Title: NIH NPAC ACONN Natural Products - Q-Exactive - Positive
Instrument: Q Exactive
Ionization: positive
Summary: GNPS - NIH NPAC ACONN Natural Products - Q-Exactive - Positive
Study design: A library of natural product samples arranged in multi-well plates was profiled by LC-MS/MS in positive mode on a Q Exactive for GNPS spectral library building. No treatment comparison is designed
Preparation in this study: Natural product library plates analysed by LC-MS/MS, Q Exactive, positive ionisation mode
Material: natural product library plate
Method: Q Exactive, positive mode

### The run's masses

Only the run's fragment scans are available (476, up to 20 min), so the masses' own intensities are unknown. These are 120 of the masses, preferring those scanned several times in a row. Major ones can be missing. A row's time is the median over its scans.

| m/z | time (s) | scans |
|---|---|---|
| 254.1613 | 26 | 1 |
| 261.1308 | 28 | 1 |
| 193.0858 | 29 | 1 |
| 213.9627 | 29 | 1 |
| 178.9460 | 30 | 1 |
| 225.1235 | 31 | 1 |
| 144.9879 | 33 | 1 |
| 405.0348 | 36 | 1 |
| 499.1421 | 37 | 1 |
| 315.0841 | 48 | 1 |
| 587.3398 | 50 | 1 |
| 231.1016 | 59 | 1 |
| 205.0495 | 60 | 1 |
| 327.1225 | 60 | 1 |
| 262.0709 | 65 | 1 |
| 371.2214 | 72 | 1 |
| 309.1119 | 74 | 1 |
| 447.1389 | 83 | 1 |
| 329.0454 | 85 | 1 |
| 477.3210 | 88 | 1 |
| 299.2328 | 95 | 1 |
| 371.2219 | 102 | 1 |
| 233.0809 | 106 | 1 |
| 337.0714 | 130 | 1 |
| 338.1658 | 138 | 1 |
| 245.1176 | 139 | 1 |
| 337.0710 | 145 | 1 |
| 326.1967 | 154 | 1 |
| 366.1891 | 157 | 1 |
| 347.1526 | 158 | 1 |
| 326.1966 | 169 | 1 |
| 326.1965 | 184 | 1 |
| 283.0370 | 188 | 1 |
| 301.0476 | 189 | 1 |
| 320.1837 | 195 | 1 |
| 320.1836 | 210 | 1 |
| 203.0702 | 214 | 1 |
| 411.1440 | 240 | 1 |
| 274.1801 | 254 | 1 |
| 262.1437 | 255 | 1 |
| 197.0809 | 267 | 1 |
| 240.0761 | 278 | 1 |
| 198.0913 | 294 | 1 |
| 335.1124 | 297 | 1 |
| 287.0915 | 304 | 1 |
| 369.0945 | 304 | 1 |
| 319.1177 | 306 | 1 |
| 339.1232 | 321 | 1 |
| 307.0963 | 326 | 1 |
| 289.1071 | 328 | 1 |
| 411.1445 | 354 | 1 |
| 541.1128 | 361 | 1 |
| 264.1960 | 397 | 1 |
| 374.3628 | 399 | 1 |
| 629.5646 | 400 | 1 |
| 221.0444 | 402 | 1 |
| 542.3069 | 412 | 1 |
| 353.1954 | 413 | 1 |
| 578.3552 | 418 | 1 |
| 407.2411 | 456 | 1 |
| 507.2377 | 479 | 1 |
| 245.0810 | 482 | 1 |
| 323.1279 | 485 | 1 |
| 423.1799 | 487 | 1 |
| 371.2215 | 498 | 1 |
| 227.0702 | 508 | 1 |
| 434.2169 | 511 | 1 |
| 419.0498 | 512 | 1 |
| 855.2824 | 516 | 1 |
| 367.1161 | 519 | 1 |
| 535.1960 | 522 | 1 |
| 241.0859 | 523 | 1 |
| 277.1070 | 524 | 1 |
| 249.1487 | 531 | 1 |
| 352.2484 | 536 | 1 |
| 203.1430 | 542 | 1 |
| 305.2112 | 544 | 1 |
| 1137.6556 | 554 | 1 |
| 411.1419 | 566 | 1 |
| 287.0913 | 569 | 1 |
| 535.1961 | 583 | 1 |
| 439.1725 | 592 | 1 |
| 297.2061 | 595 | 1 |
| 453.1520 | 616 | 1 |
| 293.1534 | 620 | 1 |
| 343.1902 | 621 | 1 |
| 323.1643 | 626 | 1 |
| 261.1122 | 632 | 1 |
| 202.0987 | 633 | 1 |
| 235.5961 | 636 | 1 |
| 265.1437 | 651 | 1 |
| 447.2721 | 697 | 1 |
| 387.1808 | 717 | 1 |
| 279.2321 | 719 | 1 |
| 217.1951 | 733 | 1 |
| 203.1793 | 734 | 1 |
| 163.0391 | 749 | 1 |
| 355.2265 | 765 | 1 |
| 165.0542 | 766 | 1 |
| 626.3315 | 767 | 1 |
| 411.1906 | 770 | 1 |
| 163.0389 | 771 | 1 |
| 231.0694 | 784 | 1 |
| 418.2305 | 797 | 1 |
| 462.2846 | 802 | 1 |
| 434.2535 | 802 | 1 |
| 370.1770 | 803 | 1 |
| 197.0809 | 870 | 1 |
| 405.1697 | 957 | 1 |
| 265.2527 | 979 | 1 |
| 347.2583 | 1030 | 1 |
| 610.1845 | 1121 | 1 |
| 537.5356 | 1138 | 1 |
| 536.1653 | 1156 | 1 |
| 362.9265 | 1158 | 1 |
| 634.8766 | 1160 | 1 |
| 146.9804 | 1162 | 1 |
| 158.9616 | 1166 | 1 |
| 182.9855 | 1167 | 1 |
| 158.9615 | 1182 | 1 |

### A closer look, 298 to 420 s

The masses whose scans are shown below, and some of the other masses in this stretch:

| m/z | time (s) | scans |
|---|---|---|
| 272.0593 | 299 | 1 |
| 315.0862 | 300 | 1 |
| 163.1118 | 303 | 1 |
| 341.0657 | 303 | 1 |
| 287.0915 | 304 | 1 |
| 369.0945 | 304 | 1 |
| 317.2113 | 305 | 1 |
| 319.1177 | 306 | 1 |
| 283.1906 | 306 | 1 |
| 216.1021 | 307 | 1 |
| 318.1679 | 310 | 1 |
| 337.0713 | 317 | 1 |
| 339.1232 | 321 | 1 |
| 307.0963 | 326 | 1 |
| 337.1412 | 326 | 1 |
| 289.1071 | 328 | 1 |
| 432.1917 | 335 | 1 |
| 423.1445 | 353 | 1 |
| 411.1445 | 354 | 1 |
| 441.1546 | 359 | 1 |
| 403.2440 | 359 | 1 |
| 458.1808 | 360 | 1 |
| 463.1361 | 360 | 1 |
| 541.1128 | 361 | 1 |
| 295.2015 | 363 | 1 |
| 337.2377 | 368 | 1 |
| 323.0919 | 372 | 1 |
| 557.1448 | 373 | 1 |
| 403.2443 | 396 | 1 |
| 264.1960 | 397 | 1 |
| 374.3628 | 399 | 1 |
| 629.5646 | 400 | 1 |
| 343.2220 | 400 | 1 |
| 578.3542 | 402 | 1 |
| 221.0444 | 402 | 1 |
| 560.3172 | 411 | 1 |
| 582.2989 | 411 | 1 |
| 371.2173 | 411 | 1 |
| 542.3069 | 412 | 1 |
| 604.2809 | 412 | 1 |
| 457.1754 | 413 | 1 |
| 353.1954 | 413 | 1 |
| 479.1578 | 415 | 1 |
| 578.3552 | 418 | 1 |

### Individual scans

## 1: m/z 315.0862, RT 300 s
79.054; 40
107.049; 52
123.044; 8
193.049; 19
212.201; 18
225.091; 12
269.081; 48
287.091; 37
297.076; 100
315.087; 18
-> The ion is C17H15O6+. Confidence 1.00.
Peak assignments:
- 79.054: C6H7+
- 107.049: C7H7O+
- 123.044: C7H7O2+ (loss of C10H8O4)
- 193.049: C10H9O4+ (loss of C7H6O2)
- 225.091: C15H13O2+ (loss of C2H2O4)
- 269.081: C16H13O4+ (loss of CH2O2)
- 287.091: C16H15O5+ (loss of CO)
- 297.076: C17H13O5+ (loss of H2O)
- 315.087: C17H15O6+ (precursor)

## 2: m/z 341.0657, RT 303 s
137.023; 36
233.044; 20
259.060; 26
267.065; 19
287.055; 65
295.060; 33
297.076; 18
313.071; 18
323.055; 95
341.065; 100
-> The ion is C18H13O7+. Confidence 1.00.
Peak assignments:
- 137.023: C7H5O3+
- 233.044: C12H9O5+ (loss of C6H4O2)
- 259.060: C14H11O5+ (loss of C4H2O2)
- 267.065: C16H11O4+ (loss of C2H2O3)
- 287.055: C15H11O6+ (loss of C3H2O)
- 295.060: C17H11O5+ (loss of CH2O2)
- 297.076: C17H13O5+ (loss of CO2)
- 313.071: C17H13O6+ (loss of CO)
- 323.055: C18H11O6+ (loss of H2O)
- 341.065: C18H13O7+ (precursor)

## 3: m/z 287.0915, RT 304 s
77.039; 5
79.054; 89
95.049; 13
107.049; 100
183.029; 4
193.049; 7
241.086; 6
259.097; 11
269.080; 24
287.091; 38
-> The ion is C16H15O5+. Confidence 0.99.
Peak assignments:
- 77.039: C6H5+
- 79.054: C6H7+
- 95.049: C6H7O+ (loss of C10H8O4)
- 107.049: C7H7O+ (loss of C9H8O4)
- 183.029: C8H7O5+ (loss of C8H8)
- 193.049: C10H9O4+ (loss of C6H6O)
- 241.086: C15H13O3+ (loss of CH2O2)
- 259.097: C15H15O4+ (loss of CO)
- 269.080: C16H13O4+ (loss of H2O)
- 287.091: C16H15O5+ (precursor)

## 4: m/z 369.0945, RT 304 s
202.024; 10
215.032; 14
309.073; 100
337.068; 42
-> Ion C18H18NaO7+, likely [M+Na]+ of C18H18O7; structure open. Confidence 0.96.
Possible structures for C18H18O7 [M+Na]+ (probability):
- COCc1c(O)cc(C)cc1Oc1c(C)c2c(c(O)c1O)C(=O)OC2 (16%)
- not listed (84%)
Peak assignments:
- 215.032: C10H8NaO4+ (loss of C8H10O3)
- 309.073: C16H14NaO5+ (loss of C2H4O2)
- 337.068: C17H14NaO6+ (loss of CH4O)

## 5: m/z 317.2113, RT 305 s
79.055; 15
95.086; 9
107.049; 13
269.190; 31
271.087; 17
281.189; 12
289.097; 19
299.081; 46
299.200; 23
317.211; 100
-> The ion is C20H29O3+. Confidence 0.97.
Peak assignments:
- 79.055: C6H7+
- 95.086: C7H11+
- 107.049: C7H7O+
- 269.190: C19H25O+ (loss of CH4O2)
- 281.189: C20H25O+ (loss of 2 H2O)
- 299.200: C20H27O2+ (loss of H2O)
- 317.211: C20H29O3+ (precursor)

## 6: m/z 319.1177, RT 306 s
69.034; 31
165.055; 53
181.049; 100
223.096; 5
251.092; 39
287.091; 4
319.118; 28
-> Dechlorogriseofulvin, C17H18O6, [M+H]+, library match (level 2). SMILES COC1=CC(=O)CC(C)C12Oc1cc(OC)cc(OC)c1C2=O.
Peak assignments:
- 69.034: C4H5O+
- 165.055: C9H9O3+ (loss of C8H10O3)
- 181.049: C9H9O4+ (loss of C8H10O2)
- 223.096: C12H15O4+ (loss of C5H4O2)
- 251.092: C13H15O5+ (loss of C4H4O)
- 287.091: C16H15O5+ (loss of CH4O)
- 319.118: C17H19O6+ (precursor)

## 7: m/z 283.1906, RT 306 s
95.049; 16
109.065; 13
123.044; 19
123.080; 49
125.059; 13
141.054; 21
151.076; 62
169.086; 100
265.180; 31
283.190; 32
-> The ion is C16H27O4+. Confidence 1.00.
Peak assignments:
- 95.049: C6H7O+ (loss of C10H20O3)
- 109.065: C7H9O+ (loss of C9H18O3)
- 123.044: C7H7O2+ (loss of C9H20O2)
- 123.080: C8H11O+ (loss of C8H16O3)
- 125.059: C7H9O2+ (loss of C9H18O2)
- 141.054: C7H9O3+ (loss of C9H18O)
- 151.076: C9H11O2+ (loss of C7H16O2)
- 169.086: C9H13O3+ (loss of C7H14O)
- 265.180: C16H25O3+ (loss of H2O)
- 283.190: C16H27O4+ (precursor)

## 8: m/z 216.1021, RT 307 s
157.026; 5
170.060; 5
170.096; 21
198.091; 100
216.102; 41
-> Ion C13H14NO2+, likely [M+H]+ of C13H13NO2; structure open. Confidence 0.99.
Peak assignments:
- 170.060: C11H8NO+ (loss of C2H6O)
- 170.096: C12H12N+ (loss of CH2O2)
- 198.091: C13H12NO+ (loss of H2O)
- 216.102: C13H14NO2+ (precursor)

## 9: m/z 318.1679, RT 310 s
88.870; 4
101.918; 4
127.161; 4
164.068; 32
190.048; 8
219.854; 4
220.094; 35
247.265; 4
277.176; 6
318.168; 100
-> Ion C16H25NNaO4+, likely [M+Na]+ of C16H25NO4; structure open. Confidence 0.93.
Peak assignments:
- 164.068: C7H11NNaO2+ (loss of C9H14O2)
- 190.048: C8H9NNaO3+ (loss of C8H16O)
- 220.094: C10H15NNaO3+ (loss of C6H10O)
- 318.168: C16H25NNaO4+ (precursor)

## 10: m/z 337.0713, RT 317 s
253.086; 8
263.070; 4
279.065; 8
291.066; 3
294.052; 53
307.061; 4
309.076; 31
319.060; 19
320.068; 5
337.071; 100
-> The ion is C19H13O6+. Confidence 1.00.
Peak assignments:
- 253.086: C16H13O3+ (loss of C3O3)
- 263.070: C17H11O3+ (loss of C2H2O3)
- 279.065: C17H11O4+ (loss of C2H2O2)
- 291.066: C18H11O4+ (loss of CH2O2)
- 294.052: C17H10O5+•
- 307.061: C18H11O5+ (loss of CH2O)
- 309.076: C18H13O5+ (loss of CO)
- 319.060: C19H11O5+ (loss of H2O)
- 337.071: C19H13O6+ (precursor)

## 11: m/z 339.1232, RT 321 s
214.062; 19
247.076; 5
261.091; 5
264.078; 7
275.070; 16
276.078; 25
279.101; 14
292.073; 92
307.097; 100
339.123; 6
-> C20H18O5, [M+H]+: Terphenyllin or an isomer (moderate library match). COc1cc(-c2ccc(O)cc2)c(OC)c(O)c1-c1ccc(O)cc1.
Peak assignments:
- 214.062: C13H10O3+•
- 247.076: C17H11O2+ (loss of C3H8O3)
- 261.091: C18H13O2+ (loss of C2H6O3)
- 275.070: C18H11O3+
- 276.078: C18H12O3+•
- 279.101: C18H15O3+ (loss of C2H4O2)
- 292.073: C18H12O4+•
- 307.097: C19H15O4+ (loss of CH4O)
- 339.123: C20H19O5+ (precursor)

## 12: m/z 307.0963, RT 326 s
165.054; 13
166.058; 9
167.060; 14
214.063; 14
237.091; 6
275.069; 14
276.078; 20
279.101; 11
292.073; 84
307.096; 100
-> The ion is C19H15O4+. Confidence 0.98.
Peak assignments:
- 165.054: C9H9O3+ (loss of C10H6O)
- 214.063: C13H10O3+•
- 237.091: C16H13O2+ (loss of C3H2O2)
- 276.078: C18H12O3+•
- 279.101: C18H15O3+ (loss of CO)
- 292.073: C18H12O4+•
- 307.096: C19H15O4+ (precursor)

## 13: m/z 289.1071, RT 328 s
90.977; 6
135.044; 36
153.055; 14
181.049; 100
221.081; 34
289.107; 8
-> The ion is C16H17O5+. Confidence 0.99.
Possible structures for C16H16O5 [M+H]+ (probability):
- COc1cc2c(cc1OC)C(=O)CC(C)(c1ccco1)O2 (in silico) (14%)
- not listed (86%)
Peak assignments:
- 135.044: C8H7O2+ (loss of C8H10O3)
- 153.055: C8H9O3+ (loss of C8H8O2)
- 181.049: C9H9O4+ (loss of C7H8O)
- 221.081: C12H13O4+ (loss of C4H4O)
- 289.107: C16H17O5+ (precursor)

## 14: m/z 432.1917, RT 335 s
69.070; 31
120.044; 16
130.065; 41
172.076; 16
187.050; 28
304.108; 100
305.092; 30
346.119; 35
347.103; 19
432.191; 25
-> Tentatively Asterrelenin, C=CC(C)(C)C12CC3(O)C(=O)Nc4ccccc4C(=O)N3C1N(C(C)=O)c1ccccc12 (C25H25N3O4, [M+H]+). Confidence 0.63. Likely class: Indoles and derivatives.
Possible structures for C25H25N3O4 [M+H]+ (probability):
- Asterrelenin, C=CC(C)(C)C12CC3(O)C(=O)Nc4ccccc4C(=O)N3C1N(C(C)=O)c1ccccc12 (63%)
- LL-S490beta, C=CC(C)(C)C12CC3C(=O)Nc4ccccc4C(=O)N3C1N(OC(C)=O)c1ccccc12 (3%)
- not listed (34%)
Peak assignments:
- 69.070: C5H9+
- 120.044: C7H6NO+
- 130.065: C9H8N+
- 172.076: C11H10NO+
- 187.050: C10H7N2O2+
- 304.108: C18H14N3O2+ (loss of C7H12O2)
- 305.092: C18H13N2O3+ (loss of C7H13NO)
- 346.119: C20H16N3O3+ (loss of C5H10O)
- 347.103: C20H15N2O4+ (loss of C5H11N)
- 432.191: C25H26N3O4+ (precursor)

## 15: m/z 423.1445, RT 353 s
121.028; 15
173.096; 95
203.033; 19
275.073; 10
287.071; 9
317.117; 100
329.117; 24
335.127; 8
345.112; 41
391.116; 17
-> [M+H-H2O]+ of Butyrolactone III (C24H24O8); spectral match. COC(=O)C1(Cc2ccc(O)c(CC3OC3(C)C)c2)OC(=O)C(O)=C1c1ccc(O)cc1.
Peak assignments:
- 121.028: C7H5O2+
- 173.096: C12H13O+
- 203.033: C11H7O4+
- 317.117: C21H17O3+ (loss of C3H6O4)
- 329.117: C22H17O3+ (loss of C2H6O4)
- 335.127: C21H19O4+ (loss of C3H4O3)
- 345.112: C22H17O4+ (loss of C2H6O3)
- 391.116: C23H19O6+ (loss of CH4O)

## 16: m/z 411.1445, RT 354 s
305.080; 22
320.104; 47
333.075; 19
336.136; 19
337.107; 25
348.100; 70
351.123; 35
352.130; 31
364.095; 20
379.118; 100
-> The ion is C23H23O7+. Confidence 0.98.
Possible structures for C23H24O8 [M+H-H2O]+ (probability):
- COC(=O)C1C(CO)=Cc2cc3c(cc2C1c1cc(OC)c(OC)c(OC)c1)OCO3 (22%)
- COC(=O)C1=Cc2cc3c(cc2C(c2cc(OC)c(OC)c(OC)c2)C1CO)OCO3 (in silico) (4%)
- COc1cc(C2c3cc4c(cc3C(OC)C3COC(=O)C23)OCO4)cc(OC)c1OC (3%)
- COc1cc(C2c3cc4c(cc3C(OC)C3C(=O)OCC23)OCO4)cc(OC)c1OC (3%)
- not listed (68%)
Peak assignments:
- 305.080: C19H13O4+ (loss of C4H10O3)
- 320.104: C20H16O4+•
- 333.075: C20H13O5+
- 336.136: C21H20O4+•
- 337.107: C20H17O5+ (loss of C3H6O2)
- 348.100: C21H16O5+•
- 351.123: C21H19O5+ (loss of C2H4O2)
- 352.130: C21H20O5+•
- 364.095: C21H16O6+•
- 379.118: C22H19O6+ (loss of CH4O)

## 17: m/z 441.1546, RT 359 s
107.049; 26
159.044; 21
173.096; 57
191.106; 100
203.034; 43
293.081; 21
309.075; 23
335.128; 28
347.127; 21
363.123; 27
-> Reads as calcium adduct ion (CaC16H30N2O8Na+). Confidence 0.59.

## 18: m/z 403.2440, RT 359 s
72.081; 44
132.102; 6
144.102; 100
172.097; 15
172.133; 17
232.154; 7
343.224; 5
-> Ion formula probably C19H35N2O7+. Confidence 0.60.
Peak assignments:
- 72.081: C4H10N+
- 132.102: C6H14NO2+
- 144.102: C7H14NO2+
- 172.097: C8H14NO3+
- 172.133: C9H18NO2+
- 232.154: C11H22NO4+ (loss of C8H13NO3)

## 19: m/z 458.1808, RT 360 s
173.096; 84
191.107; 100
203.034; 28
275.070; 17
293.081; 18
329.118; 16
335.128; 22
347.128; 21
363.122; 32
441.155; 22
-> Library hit: Butyrolactone III; C24H24O8; [M+NH4]+; COC(=O)C1(Cc2ccc(O)c(CC3OC3(C)C)c2)OC(=O)C(O)=C1c1ccc(O)cc1.
Peak assignments:
- 173.096: C12H13O+
- 191.107: C12H15O2+ from *Cc1ccc(O)c(CC2OC2(C)C)c1
- 203.034: C11H7O4+
- 293.081: C18H13O4+ (loss of C6H15NO4)
- 329.118: C22H17O3+
- 335.128: C21H19O4+ (loss of C3H9NO4)
- 347.128: C22H19O4+
- 363.122: C22H19O5+
- 441.155: C24H25O8+ (loss of NH3)

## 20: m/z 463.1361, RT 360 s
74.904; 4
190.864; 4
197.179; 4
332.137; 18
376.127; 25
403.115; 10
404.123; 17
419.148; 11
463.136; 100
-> Comes out with scan 19, and together they fit one molecule, C24H24O8, as [M+NH4]+ there and [M+Na]+ here. The ion is then C24H24NaO8+.
Possible structures for C24H24O8 [M+Na]+ (probability):
- Butyrolactone III, COC(=O)C1(Cc2ccc(O)c(CC3OC3(C)C)c2)OC(=O)C(O)=C1c1ccc(O)cc1 (7%)
- Butyrolactone V, COC(=O)C1(Cc2ccc3c(c2)CC(O)C(C)(C)O3)OC(=O)C(O)=C1c1ccc(O)cc1 (6%)
- COC(=O)C1(Cc2ccc3c(c2)OC(C(C)(C)O)C3)OC(=O)C(O)=C1c1ccc(O)cc1 (4%)
- not listed (83%)
Peak assignments:
- 332.137: C20H21NaO3+•
- 376.127: C21H21NaO5+•
- 403.115: C22H20NaO6+ (loss of C2H4O2)
- 404.123: C22H21NaO6+•
- 419.148: C23H24NaO6+ (loss of CO2)
- 463.136: C24H24NaO8+ (precursor)

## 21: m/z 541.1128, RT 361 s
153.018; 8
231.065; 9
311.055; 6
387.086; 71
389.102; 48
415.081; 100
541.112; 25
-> [M+H]+, C30H20O10, O=C1c2c(O)cc(O)cc2OC(c2ccc(O)cc2)C1c1c(O)cc(O)c2c(=O)cc(-c3ccc(O)cc3)oc12, Volkensiflavone [level 2].
Peak assignments:
- 153.018: C7H5O4+
- 231.065: C13H11O4+
- 311.055: C17H11O6+
- 387.086: C23H15O6+ (loss of C7H6O4)
- 389.102: C23H17O6+ (loss of C7H4O4)
- 415.081: C24H15O7+ (loss of C6H6O3)
- 541.112: C30H21O10+ (precursor)

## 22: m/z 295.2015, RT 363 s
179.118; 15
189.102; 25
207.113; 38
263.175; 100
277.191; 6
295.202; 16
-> Ion C16H27N2O3+; neutral C16H26N2O3, RDBE 5; structure open.
Peak assignments:
- 179.118: C10H15N2O+ (loss of C6H12O2)
- 207.113: C11H15N2O2+ (loss of C5H12O)
- 263.175: C15H23N2O2+ (loss of CH4O)
- 277.191: C16H25N2O2+ (loss of H2O)
- 295.202: C16H27N2O3+ (precursor)

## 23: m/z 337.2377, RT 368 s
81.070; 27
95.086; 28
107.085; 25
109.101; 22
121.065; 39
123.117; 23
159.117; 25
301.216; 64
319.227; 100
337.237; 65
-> The ion is C20H33O4+. Confidence 1.00.
Peak assignments:
- 81.070: C6H9+
- 95.086: C7H11+
- 107.085: C8H11+
- 109.101: C8H13+
- 121.065: C8H9O+
- 123.117: C9H15+
- 159.117: C12H15+ (loss of C8H18O4)
- 301.216: C20H29O2+ (loss of 2 H2O)
- 319.227: C20H31O3+ (loss of H2O)
- 337.237: C20H33O4+ (precursor)

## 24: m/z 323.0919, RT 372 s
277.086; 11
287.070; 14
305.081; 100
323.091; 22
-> Ion C19H15O5+, likely [M+H]+ of C19H14O5; structure open. Confidence 0.98.
Possible structures for C19H14O5 [M+H]+ (probability):
- 1-acetyl-4-hydroxy-2-(2-oxopropyl)anthracene-9,10-dione, CC(=O)Cc1cc(O)c2c(c1C(C)=O)C(=O)c1ccccc1C2=O (17%)
- Tetrangomycin, CC1(O)CC(=O)c2c(ccc3c2C(=O)c2cccc(O)c2C3=O)C1 (16%)
- CC1(O)CCc2c(ccc3c2C(=O)c2cccc(O)c2C3=O)C1=O (12%)
- O=C1c2ccc3c(c2C(=O)c2cccc(O)c21)C(=O)CC(CO)C3 (5%)
- not listed (50%)
Peak assignments:
- 277.086: C18H13O3+ (loss of CH2O2)
- 287.070: C19H11O3+ (loss of 2 H2O)
- 305.081: C19H13O4+ (loss of H2O)
- 323.091: C19H15O5+ (precursor)

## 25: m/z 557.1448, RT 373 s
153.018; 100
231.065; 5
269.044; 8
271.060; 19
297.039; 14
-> Tentatively COc1ccc(C2CC(=O)c3c(O)cc(O)c(C4C(=O)c5c(O)cc(O)cc5OC4c4ccc(O)cc4)c3O2)cc1 (C31H24O10, [M+H]+). Confidence 0.70.
Possible structures for C31H24O10 [M+H]+ (probability):
- COc1ccc(C2CC(=O)c3c(O)cc(O)c(C4C(=O)c5c(O)cc(O)cc5OC4c4ccc(O)cc4)c3O2)cc1 (70%)
- Sikokianin C, COc1ccc(C2Oc3cc(O)cc(O)c3C(=O)C2C2C(=O)c3c(O)cc(O)cc3OC2c2ccc(O)cc2)cc1 (6%)
- not listed (24%)
Peak assignments:
- 153.018: C7H5O4+
- 231.065: C13H11O4+
- 269.044: C15H9O5+
- 271.060: C15H11O5+
- 297.039: C16H9O6+

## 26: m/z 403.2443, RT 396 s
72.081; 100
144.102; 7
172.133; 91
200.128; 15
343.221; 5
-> Ion C19H35N2O7+, likely [M+H]+ of C19H34N2O7; structure open. Confidence 0.95. Likely class: Peptidomimetics.
Peak assignments:
- 72.081: C4H10N+
- 144.102: C7H14NO2+
- 172.133: C9H18NO2+
- 200.128: C10H18NO3+

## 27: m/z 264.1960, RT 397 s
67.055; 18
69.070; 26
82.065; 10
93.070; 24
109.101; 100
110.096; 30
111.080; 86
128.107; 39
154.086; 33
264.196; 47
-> The ion is C16H26NO2+. Confidence 0.99.
Peak assignments:
- 67.055: C5H7+ (loss of C11H19NO2)
- 69.070: C5H9+ (loss of C11H17NO2)
- 82.065: C5H8N+ (loss of C11H18O2)
- 93.070: C7H9+ (loss of C9H17NO2)
- 109.101: C8H13+ (loss of C8H13NO2)
- 110.096: C7H12N+ (loss of C9H14O2)
- 111.080: C7H11O+ (loss of C9H15NO)
- 128.107: C7H14NO+ (loss of C9H12O)
- 154.086: C8H12NO2+ (loss of C8H14)
- 264.196: C16H26NO2+ (precursor)

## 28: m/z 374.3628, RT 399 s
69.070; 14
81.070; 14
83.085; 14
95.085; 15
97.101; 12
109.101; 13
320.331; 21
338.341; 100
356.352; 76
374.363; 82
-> The ion is C22H48NO3+. Confidence 1.00.
Peak assignments:
- 69.070: C5H9+
- 81.070: C6H9+
- 83.085: C6H11+
- 95.085: C7H11+
- 97.101: C7H13+
- 109.101: C8H13+
- 320.331: C22H42N+ (loss of 3 H2O)
- 338.341: C22H44NO+ (loss of 2 H2O)
- 356.352: C22H46NO2+ (loss of H2O)
- 374.363: C22H48NO3+ (precursor)

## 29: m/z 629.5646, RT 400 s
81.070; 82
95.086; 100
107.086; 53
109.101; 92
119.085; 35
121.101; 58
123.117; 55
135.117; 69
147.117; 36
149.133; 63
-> Candidate ion formulas, none certain: C45H73O+, score 0.81. Top candidate: [M+H]+ of C45H72O. Under C45H73O+: fragment formulas: 149.133 C11H17+, 147.117 C11H15+, 135.117 C10H15+, 123.117 C9H15+, 121.101 C9H13+, 119.085 C9H11+, 109.101 C8H13+, 107.086 C8H11+, 95.086 C7H11+, 81.070 C6H9+.

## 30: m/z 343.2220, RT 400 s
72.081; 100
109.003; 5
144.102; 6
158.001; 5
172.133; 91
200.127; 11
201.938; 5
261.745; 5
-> Ion formula probably C17H31N2O5+. Possibly formed in the source. Confidence 0.72.
Peak assignments:
- 72.081: C4H10N+
- 109.003: C4HN2O2+
- 144.102: C7H14NO2+ (loss of C10H17NO3)
- 172.133: C9H18NO2+ (loss of C8H13NO3)
- 200.127: C10H18NO3+ (loss of C7H13NO2)

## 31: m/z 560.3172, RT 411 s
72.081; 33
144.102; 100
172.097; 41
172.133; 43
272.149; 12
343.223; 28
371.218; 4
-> Ion C26H46N3O10+, likely [M+H]+ of C26H45N3O10; structure open. Confidence 0.78.
Possible structures for C26H45N3O10 [M+H]+ (probability):
- CC(O)C(=O)NC(C(=O)OC(C(=O)NC(C(=O)OC(C)C(=O)NC(C(=O)O)C(C)C)C(C)C)C(C)C)C(C)C (18%)
- CC(OC(=O)C(NC(=O)C(OC(=O)C(NC(=O)C(C)OC(=O)C(N)C(C)C)C(C)C)C(C)C)C(C)C)C(=O)O (5%)
- not listed (77%)
Peak assignments:
- 72.081: C4H10N+
- 144.102: C7H14NO2+
- 172.097: C8H14NO3+
- 172.133: C9H18NO2+
- 272.149: C13H22NO5+
- 343.223: C17H31N2O5+
- 371.218: C18H31N2O6+ (loss of C8H15NO4)

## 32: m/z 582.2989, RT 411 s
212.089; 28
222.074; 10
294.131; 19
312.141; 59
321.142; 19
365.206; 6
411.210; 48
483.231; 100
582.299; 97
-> Elutes with scan 31, and together they fit one molecule, C26H45N3O10, as [M+H]+ there and [M+Na]+ here. C26H45N3O10, [M+Na]+, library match (level 2). SMILES CC(O)C(=O)NC(C(=O)OC(C(=O)NC(C(=O)OC(C)C(=O)NC(C(=O)O)C(C)C)C(C)C)C(C)C)C(C)C.
Peak assignments:
- 212.089: C8H15NNaO4+
- 222.074: C9H13NNaO4+
- 294.131: C13H21NNaO5+
- 312.141: C13H23NNaO6+
- 321.142: C14H22N2NaO5+
- 365.206: C17H30N2NaO5+
- 411.210: C18H32N2NaO7+ (loss of C8H13NO3)
- 483.231: C21H36N2NaO9+ (loss of C5H9NO)
- 582.299: C26H45N3NaO10+ (precursor)

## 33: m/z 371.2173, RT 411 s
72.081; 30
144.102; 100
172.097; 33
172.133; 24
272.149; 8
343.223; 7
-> The ion is C18H31N2O6+. Confidence 0.94.
Peak assignments:
- 72.081: C4H10N+
- 144.102: C7H14NO2+
- 172.097: C8H14NO3+ (loss of C10H17NO3)
- 172.133: C9H18NO2+ (loss of C9H13NO4)
- 272.149: C13H22NO5+ (loss of C5H9NO)
- 343.223: C17H31N2O5+ (loss of CO)

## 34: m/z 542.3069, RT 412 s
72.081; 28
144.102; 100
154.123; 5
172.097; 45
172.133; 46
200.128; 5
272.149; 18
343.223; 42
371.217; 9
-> Comes out with scan 31, and the two masses fit one molecule, C26H45N3O10, as [M+H]+ there and [M+H-H2O]+ here. The ion is then C26H44N3O9+.
Possible structures (probability):
- CC(O)C(=O)NC(C(=O)OC(C(=O)NC(C(=O)OC(C)C(=O)NC(C(=O)O)C(C)C)C(C)C)C(C)C)C(C)C as [M+H-H2O]+ (17%)
- CC1OC(=O)C(C(C)C)NC(=O)C(C)OC(=O)C(C(C)C)NC(=O)C(C(C)C)OC(=O)C(C(C)C)NC1=O as [M+H]+ (14%)
- not listed (69%)
Peak assignments:
- 72.081: C4H10N+
- 144.102: C7H14NO2+
- 154.123: C9H16NO+
- 172.097: C8H14NO3+
- 172.133: C9H18NO2+
- 200.128: C10H18NO3+
- 272.149: C13H22NO5+
- 343.223: C17H31N2O5+ (loss of C9H13NO4)
- 371.217: C18H31N2O6+ (loss of C8H13NO3)

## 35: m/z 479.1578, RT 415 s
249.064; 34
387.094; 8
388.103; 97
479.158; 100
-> Ion C27H24N2NaO5+, likely [M+Na]+ of C27H24N2O5; structure open. Confidence 0.87.
Peak assignments:
- 249.064: C13H10N2NaO2+
- 387.094: C20H16N2NaO5+ (loss of C7H8)
- 388.103: C20H17N2NaO5+•
- 479.158: C27H24N2NaO5+ (precursor)

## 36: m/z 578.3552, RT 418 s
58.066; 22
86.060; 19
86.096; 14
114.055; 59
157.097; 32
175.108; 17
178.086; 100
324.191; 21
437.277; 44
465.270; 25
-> [M+H]+ of destruxin A (C29H47N5O7); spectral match. C=CCC1OC(=O)CCNC(=O)C(C)N(C)C(=O)C(C(C)C)N(C)C(=O)C(C(C)CC)NC(=O)C2CCCN2C1=O Isomers are not excluded.
Peak assignments:
- 58.066: C3H8N+
- 86.060: C4H8NO+
- 86.096: C5H12N+
- 114.055: C5H8NO2+
- 157.097: C7H13N2O2+
- 175.108: C7H15N2O3+
- 178.086: C10H12NO2+
- 324.191: C16H26N3O4+
- 437.277: C22H37N4O5+ (loss of C7H11NO2)
- 465.270: C23H37N4O6+ (loss of C6H11NO)

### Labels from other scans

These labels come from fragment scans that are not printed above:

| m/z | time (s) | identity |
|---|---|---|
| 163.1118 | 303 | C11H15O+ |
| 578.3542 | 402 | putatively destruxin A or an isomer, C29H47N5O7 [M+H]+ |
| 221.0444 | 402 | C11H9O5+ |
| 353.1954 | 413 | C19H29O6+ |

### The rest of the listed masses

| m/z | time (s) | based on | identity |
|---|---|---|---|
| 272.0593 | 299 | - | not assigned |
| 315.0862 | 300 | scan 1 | C17H15O6+ |
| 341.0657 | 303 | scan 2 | C18H13O7+ |
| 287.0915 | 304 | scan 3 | C16H15O5+ |
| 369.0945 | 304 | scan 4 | probably C18H18O7 [M+Na]+ |
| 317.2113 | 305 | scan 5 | C20H29O3+ |
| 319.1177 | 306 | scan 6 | putatively Dechlorogriseofulvin, C17H18O6 [M+H]+ |
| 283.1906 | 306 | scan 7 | C16H27O4+ |
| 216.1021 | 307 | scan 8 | probably C13H13NO2 [M+H]+ |
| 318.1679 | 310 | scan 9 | probably C16H25NO4 [M+Na]+ |
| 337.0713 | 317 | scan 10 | C19H13O6+ |
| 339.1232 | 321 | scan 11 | tentatively Terphenyllin or an isomer, C20H18O5 [M+H]+ |
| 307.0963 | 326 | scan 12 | C19H15O4+ |
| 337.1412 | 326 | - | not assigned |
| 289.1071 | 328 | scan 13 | C16H17O5+ |
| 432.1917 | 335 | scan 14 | tentatively Asterrelenin, C25H25N3O4 [M+H]+ |
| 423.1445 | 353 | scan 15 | putatively Butyrolactone III, C24H24O8 [M+H-H2O]+ |
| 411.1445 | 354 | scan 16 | C23H23O7+ |
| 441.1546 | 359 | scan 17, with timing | probably [M+H]+ of the molecule that gives 458.1808 (putatively Butyrolactone III) |
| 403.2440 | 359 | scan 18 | tentatively C19H35N2O7+ |
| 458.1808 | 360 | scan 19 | putatively Butyrolactone III, C24H24O8 [M+NH4]+ |
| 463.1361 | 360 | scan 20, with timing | probably [M+Na]+ of the molecule that gives 458.1808 (putatively Butyrolactone III) |
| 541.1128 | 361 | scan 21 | putatively Volkensiflavone, C30H20O10 [M+H]+ |
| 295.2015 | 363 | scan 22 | C16H27N2O3+ |
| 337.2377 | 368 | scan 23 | C20H33O4+ |
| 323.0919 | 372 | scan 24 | probably C19H14O5 [M+H]+ |
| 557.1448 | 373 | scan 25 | tentatively COc1ccc(C2CC(=O)c3c(O)cc(O)c(C4C(=O)c5c(O)cc(O)cc5OC4c4ccc(O)cc4)c3O2)cc1, C31H24O10 [M+H]+ |
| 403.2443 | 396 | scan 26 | probably C19H34N2O7 [M+H]+ |
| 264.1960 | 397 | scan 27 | C16H26NO2+ |
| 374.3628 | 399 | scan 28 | C22H48NO3+ |
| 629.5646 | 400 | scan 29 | not assigned |
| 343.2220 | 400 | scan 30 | tentatively C17H31N2O5+ |
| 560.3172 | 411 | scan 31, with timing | probably [M+H]+ of the molecule that gives 582.2989 (C26H45N3O10) |
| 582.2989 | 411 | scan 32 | putatively CC(O)C(=O)NC(C(=O)OC(C(=O)NC(C(=O)OC(C)C(=O)NC(C(=O)O)C(C)C)C(C)C)C(C)C)C(C)C, C26H45N3O10 [M+Na]+ |
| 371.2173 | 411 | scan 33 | C18H31N2O6+ |
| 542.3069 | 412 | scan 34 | probably C26H43N3O9 [M+H]+ |
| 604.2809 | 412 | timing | probably [M+2Na-H]+ of the molecule that gives 582.2989 (C26H45N3O10) |
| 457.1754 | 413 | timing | probably [M+H]+ of the molecule that gives 479.1578 (C27H24N2O5) |
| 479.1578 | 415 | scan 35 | probably C27H24N2O5 [M+Na]+ |
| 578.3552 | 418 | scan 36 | putatively destruxin A or an isomer, C29H47N5O7 [M+H]+ |

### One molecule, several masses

- At 360 s, 3 masses probably come from one molecule, putatively Butyrolactone III (C24H24O8): 458.1808 [M+NH4]+, 441.1546 [M+H]+ and 463.1361 [M+Na]+.
- At 411 s, 3 masses probably come from one molecule, putatively CC(O)C(=O)NC(C(=O)OC(C(=O)NC(C(=O)OC(C)C(=O)NC(C(=O)O)C(C)C)C(C)C)C(C)C)C(C)C (C26H45N3O10): 582.2989 [M+Na]+, 560.3172 [M+H]+ and 604.2809 [M+2Na-H]+.
- At 415 s, 2 masses probably come from one molecule, C27H24N2O5: 479.1578 [M+Na]+ and 457.1754 [M+H]+.